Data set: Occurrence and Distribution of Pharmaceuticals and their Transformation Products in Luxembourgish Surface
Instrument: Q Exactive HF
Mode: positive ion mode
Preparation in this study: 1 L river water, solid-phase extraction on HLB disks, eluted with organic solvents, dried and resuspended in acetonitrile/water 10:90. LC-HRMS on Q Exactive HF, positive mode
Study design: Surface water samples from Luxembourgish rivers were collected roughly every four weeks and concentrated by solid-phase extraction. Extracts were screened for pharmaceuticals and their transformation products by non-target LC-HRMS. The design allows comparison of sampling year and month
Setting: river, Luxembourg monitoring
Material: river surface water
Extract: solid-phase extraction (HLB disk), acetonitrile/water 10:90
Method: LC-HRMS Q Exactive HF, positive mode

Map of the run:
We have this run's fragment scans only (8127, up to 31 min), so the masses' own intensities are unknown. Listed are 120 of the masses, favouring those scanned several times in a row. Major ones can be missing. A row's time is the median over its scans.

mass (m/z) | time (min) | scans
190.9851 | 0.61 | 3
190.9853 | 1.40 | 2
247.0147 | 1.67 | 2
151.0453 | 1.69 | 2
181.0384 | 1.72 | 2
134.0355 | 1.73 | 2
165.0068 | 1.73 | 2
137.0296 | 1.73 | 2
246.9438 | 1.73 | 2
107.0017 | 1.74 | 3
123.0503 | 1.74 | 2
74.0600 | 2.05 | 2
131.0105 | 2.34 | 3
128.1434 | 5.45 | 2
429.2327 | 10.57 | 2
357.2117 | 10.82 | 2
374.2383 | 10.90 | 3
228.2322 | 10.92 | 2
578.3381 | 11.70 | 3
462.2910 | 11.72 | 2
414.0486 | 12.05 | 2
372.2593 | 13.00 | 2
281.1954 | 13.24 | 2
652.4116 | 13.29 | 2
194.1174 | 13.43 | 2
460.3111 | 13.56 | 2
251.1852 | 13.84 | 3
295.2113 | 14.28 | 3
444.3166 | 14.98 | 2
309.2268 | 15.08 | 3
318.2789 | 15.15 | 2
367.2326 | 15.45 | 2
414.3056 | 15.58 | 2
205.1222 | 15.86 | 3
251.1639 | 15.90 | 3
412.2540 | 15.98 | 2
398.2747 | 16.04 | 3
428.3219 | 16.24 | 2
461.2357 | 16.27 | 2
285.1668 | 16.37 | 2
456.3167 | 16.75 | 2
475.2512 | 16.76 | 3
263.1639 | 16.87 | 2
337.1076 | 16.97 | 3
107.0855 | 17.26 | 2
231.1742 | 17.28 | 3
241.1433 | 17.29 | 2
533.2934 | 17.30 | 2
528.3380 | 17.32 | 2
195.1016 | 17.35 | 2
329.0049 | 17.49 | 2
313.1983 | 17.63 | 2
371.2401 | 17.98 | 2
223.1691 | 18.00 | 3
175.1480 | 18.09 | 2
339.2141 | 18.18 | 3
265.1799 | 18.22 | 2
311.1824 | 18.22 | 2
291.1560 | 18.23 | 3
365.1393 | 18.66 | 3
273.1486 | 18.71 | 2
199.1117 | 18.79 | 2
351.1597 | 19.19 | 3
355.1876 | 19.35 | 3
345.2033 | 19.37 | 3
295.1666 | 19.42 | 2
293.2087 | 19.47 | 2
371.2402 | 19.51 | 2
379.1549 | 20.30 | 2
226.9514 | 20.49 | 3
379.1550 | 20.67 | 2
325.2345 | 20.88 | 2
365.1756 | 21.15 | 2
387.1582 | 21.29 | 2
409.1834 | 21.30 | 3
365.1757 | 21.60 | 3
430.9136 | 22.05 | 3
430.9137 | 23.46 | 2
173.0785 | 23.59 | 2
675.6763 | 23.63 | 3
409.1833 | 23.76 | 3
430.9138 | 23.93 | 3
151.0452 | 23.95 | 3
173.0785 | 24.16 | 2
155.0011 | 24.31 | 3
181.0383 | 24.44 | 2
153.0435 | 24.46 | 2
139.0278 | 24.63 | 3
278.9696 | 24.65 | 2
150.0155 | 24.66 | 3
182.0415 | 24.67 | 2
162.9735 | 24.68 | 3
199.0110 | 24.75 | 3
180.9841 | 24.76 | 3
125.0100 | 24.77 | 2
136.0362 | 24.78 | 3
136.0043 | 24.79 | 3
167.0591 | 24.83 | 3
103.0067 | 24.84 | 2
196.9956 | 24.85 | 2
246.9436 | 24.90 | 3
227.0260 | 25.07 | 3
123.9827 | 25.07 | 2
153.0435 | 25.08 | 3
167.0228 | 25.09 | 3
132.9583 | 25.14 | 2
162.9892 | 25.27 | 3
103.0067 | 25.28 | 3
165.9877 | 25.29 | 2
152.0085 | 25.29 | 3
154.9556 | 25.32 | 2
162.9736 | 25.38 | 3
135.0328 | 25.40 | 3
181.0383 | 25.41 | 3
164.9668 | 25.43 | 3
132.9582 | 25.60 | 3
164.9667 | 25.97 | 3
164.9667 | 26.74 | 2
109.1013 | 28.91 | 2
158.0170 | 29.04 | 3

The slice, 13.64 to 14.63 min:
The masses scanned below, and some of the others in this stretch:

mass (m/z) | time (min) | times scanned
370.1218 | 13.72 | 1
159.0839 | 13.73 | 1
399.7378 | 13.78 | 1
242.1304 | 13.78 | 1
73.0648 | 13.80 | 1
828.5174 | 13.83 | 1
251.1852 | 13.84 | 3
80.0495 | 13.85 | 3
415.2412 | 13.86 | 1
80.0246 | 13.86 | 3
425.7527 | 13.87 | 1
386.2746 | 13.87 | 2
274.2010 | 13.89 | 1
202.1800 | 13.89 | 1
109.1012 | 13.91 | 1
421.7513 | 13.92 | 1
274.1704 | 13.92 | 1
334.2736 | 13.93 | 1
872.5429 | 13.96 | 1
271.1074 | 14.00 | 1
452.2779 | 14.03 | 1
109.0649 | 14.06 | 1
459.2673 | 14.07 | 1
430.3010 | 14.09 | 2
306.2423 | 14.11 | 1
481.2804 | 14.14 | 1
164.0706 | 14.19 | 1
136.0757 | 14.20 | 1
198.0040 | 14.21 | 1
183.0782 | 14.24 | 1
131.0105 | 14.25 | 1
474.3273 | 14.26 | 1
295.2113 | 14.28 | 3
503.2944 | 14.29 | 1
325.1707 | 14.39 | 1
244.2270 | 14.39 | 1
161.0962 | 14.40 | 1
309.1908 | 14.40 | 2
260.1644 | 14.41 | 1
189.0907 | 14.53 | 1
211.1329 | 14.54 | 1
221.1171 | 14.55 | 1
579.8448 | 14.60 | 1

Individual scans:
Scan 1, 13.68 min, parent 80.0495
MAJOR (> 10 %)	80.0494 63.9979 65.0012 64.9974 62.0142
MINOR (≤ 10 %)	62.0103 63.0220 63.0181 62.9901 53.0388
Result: Tentative composition C5H6N+.

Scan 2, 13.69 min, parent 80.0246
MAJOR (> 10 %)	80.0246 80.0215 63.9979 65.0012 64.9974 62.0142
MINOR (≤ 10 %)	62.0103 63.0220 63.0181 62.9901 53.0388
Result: Composition C2H7OS+; not identified further. The selected precursor is its M+1 isotope peak.

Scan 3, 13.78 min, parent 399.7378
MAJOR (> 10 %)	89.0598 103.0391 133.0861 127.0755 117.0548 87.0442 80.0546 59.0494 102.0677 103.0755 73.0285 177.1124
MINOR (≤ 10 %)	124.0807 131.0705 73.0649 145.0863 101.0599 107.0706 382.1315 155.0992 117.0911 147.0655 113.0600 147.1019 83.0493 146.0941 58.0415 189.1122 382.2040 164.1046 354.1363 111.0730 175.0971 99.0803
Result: By mass alone: 145.0863 C7H13O3+, 133.0861 C6H13O3+, 131.0705 C6H11O3+, 127.0755 C7H11O2+, 117.0548 C5H9O3+, 103.0755 C5H11O2+, 103.0391 C4H7O3+, 89.0598 C4H9O2+, 87.0442 C4H7O2+, 73.0649 C4H9O+, 73.0285 C3H5O2+, 59.0494 C3H7O+.

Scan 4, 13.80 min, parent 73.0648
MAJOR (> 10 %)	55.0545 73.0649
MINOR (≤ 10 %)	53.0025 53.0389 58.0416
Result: Likely formula C4H8O ([M+H]+, ion C4H9O+).
Structure candidates for C4H8O [M+H]+, most likely first: Butanone, CCC(C)=O (0.47); 2-methylpropanal, CC(C)C=O (0.11); other (0.42)
Annotated peaks: 55.0545 = C4H7+; 73.0649 = precursor

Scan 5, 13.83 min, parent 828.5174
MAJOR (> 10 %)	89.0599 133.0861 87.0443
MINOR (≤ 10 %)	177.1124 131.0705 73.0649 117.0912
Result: [M+NH4]+ of C36H74O19, probably OCCOCCOCCOCCOCCOCCOCCOCCOCCOCCOCCOCCOCCOCCOCCOCCOCCOCCO. Class: Organooxygen compounds.
Structure candidates for C36H74O19 [M+NH4]+, most likely first: OCCOCCOCCOCCOCCOCCOCCOCCOCCOCCOCCOCCOCCOCCOCCOCCOCCOCCO (0.70); other (0.30)
Annotated peaks: 87.0443 = C4H7O2+; 89.0599 = C4H9O2+ (piece *CCOCCO); 133.0861 = C6H13O3+ (piece *CCOCCOCCO); 177.1124 = C8H17O4+ (piece *CCOCCOCCOCCO)

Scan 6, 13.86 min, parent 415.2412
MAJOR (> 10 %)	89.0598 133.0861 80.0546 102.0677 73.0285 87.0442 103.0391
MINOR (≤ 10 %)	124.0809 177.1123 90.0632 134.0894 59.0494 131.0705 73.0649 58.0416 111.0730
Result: By mass alone: 133.0861 C6H13O3+, 103.0391 C4H7O3+, 89.0598 C4H9O2+, 87.0442 C4H7O2+, 73.0285 C3H5O2+.

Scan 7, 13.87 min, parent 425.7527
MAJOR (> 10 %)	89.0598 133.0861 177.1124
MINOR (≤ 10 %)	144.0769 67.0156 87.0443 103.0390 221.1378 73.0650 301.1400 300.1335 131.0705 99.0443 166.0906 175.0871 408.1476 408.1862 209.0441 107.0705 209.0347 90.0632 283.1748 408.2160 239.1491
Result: By mass alone: 144.0769 C5H10N3O2+, 133.0861 C6H13O3+, 89.0598 C4H9O2+, 87.0443 C4H7O2+.

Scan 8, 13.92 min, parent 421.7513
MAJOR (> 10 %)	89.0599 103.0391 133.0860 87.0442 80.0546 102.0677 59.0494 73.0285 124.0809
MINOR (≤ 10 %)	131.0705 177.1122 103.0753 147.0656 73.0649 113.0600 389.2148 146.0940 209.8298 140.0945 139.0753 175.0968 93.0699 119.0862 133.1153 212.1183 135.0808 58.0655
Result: By mass alone: 147.0656 C6H11O4+, 133.0860 C6H13O3+, 131.0705 C6H11O3+, 103.0753 C5H11O2+, 103.0391 C4H7O3+, 89.0599 C4H9O2+, 87.0442 C4H7O2+, 73.0285 C3H5O2+, 59.0494 C3H7O+.

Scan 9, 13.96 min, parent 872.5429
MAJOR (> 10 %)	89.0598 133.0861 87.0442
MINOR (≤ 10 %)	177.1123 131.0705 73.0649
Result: [M+NH4]+ of C38H78O20, probably OCCOCCOCCOCCOCCOCCOCCOCCOCCOCCOCCOCCOCCOCCOCCOCCOCCOCCOCCO. Class: Organooxygen compounds.
Structure candidates for C38H78O20 [M+NH4]+, most likely first: OCCOCCOCCOCCOCCOCCOCCOCCOCCOCCOCCOCCOCCOCCOCCOCCOCCOCCOCCO (0.73); other (0.27)
Annotated peaks: 87.0442 = C4H7O2+; 89.0598 = C4H9O2+ (piece *CCOCCO); 131.0705 = C6H11O3+; 133.0861 = C6H13O3+ (piece *CCOCCOCCO); 177.1123 = C8H17O4+ (piece *CCOCCOCCOCCO)

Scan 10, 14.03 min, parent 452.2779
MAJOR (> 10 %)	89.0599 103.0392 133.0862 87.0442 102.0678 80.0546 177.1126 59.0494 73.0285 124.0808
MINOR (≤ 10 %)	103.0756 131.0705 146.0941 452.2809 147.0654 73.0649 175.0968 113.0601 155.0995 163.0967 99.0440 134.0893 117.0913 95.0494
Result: By mass alone: 133.0862 C6H13O3+, 131.0705 C6H11O3+, 103.0756 C5H11O2+, 103.0392 C4H7O3+, 89.0599 C4H9O2+, 87.0442 C4H7O2+, 73.0285 C3H5O2+, 59.0494 C3H7O+. Tentative formulas, best first: C21H43NO7P+ 0.20.

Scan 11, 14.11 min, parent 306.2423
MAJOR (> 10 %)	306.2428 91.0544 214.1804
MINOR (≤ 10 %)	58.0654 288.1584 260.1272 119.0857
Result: Composition C19H32NO2+; not identified further.
Annotated peaks: 58.0654 = C3H8N+; 91.0544 = C7H7+; 214.1804 = C12H24NO2+; 306.2428 = precursor

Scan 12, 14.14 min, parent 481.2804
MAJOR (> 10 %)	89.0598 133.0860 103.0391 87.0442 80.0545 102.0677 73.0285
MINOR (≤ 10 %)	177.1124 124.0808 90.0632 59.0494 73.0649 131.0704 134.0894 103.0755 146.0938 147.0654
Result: By mass alone: 133.0860 C6H13O3+, 103.0391 C4H7O3+, 89.0598 C4H9O2+, 87.0442 C4H7O2+, 73.0285 C3H5O2+. Tentative formulas, best first: C26H41O8+ 0.24.

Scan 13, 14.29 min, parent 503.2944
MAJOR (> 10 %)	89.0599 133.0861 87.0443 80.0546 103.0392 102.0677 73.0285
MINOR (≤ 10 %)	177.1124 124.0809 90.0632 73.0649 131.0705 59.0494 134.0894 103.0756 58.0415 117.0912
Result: By mass alone: 133.0861 C6H13O3+, 103.0392 C4H7O3+, 89.0599 C4H9O2+, 87.0443 C4H7O2+, 73.0285 C3H5O2+.

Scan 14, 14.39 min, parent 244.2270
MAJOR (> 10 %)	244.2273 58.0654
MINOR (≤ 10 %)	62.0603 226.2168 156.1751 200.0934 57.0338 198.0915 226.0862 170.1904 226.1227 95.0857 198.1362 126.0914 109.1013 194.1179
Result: Likely formula C14H29NO2 ([M+H]+, ion C14H30NO2+).
Annotated peaks: 57.0338 = C3H5O+; 58.0654 = C3H8N+; 62.0603 = C2H8NO+; 95.0857 = C7H11+; 126.0914 = C7H12NO+; 156.1751 = C10H22N+; 170.1904 = C11H24N+; 226.2168 = C14H28NO+; 244.2273 = precursor

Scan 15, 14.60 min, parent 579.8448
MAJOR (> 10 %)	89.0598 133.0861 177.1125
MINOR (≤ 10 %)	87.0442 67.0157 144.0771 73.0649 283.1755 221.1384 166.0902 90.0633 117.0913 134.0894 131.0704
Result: By mass alone: 144.0771 C5H10N3O2+, 133.0861 C6H13O3+, 89.0598 C4H9O2+, 87.0442 C4H7O2+.

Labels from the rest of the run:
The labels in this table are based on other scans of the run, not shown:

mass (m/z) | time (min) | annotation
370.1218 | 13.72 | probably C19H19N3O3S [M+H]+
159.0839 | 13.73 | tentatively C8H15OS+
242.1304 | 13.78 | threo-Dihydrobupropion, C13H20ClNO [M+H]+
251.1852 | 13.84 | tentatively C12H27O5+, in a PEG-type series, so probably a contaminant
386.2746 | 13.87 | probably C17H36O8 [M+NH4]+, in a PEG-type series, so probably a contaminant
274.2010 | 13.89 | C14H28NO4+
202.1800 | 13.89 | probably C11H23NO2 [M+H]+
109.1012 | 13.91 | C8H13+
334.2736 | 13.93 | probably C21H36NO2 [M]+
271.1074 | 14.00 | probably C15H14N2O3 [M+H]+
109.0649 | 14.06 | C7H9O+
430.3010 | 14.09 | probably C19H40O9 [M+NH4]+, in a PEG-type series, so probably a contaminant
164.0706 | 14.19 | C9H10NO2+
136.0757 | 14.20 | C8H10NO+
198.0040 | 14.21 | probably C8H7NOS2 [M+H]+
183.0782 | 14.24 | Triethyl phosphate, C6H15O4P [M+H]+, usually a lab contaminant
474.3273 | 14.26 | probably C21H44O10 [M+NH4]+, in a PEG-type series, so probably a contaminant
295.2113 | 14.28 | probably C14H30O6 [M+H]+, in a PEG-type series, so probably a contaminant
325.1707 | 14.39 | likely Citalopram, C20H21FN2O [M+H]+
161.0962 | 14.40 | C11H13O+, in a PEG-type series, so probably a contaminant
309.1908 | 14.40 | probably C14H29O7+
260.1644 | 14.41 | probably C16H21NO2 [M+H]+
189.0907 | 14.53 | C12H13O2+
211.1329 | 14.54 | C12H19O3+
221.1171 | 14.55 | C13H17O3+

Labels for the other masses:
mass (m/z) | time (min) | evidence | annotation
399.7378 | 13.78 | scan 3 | no label
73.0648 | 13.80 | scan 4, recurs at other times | probably C4H8O [M+H]+ (perhaps background, or a peak's tail)
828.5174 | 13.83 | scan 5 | likely OCCOCCOCCOCCOCCOCCOCCOCCOCCOCCOCCOCCOCCOCCOCCOCCOCCOCCO, C36H74O19 [M+NH4]+, usually a lab contaminant
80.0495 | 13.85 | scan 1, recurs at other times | tentatively C5H6N+ (perhaps background, or a peak's tail)
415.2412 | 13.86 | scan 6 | no label
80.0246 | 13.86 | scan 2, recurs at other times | perhaps an isotope peak of C2H7OS+ (perhaps background, or a peak's tail)
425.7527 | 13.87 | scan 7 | no label
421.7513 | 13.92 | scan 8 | no label
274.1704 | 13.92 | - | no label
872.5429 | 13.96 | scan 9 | likely OCCOCCOCCOCCOCCOCCOCCOCCOCCOCCOCCOCCOCCOCCOCCOCCOCCOCCOCCO, C38H78O20 [M+NH4]+, usually a lab contaminant
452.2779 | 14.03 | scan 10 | no label
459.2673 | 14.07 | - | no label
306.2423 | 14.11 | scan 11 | C19H32NO2+
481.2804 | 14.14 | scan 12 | no label
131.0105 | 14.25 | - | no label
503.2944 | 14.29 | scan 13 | no label
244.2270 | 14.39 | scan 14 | probably C14H29NO2 [M+H]+
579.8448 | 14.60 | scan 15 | no label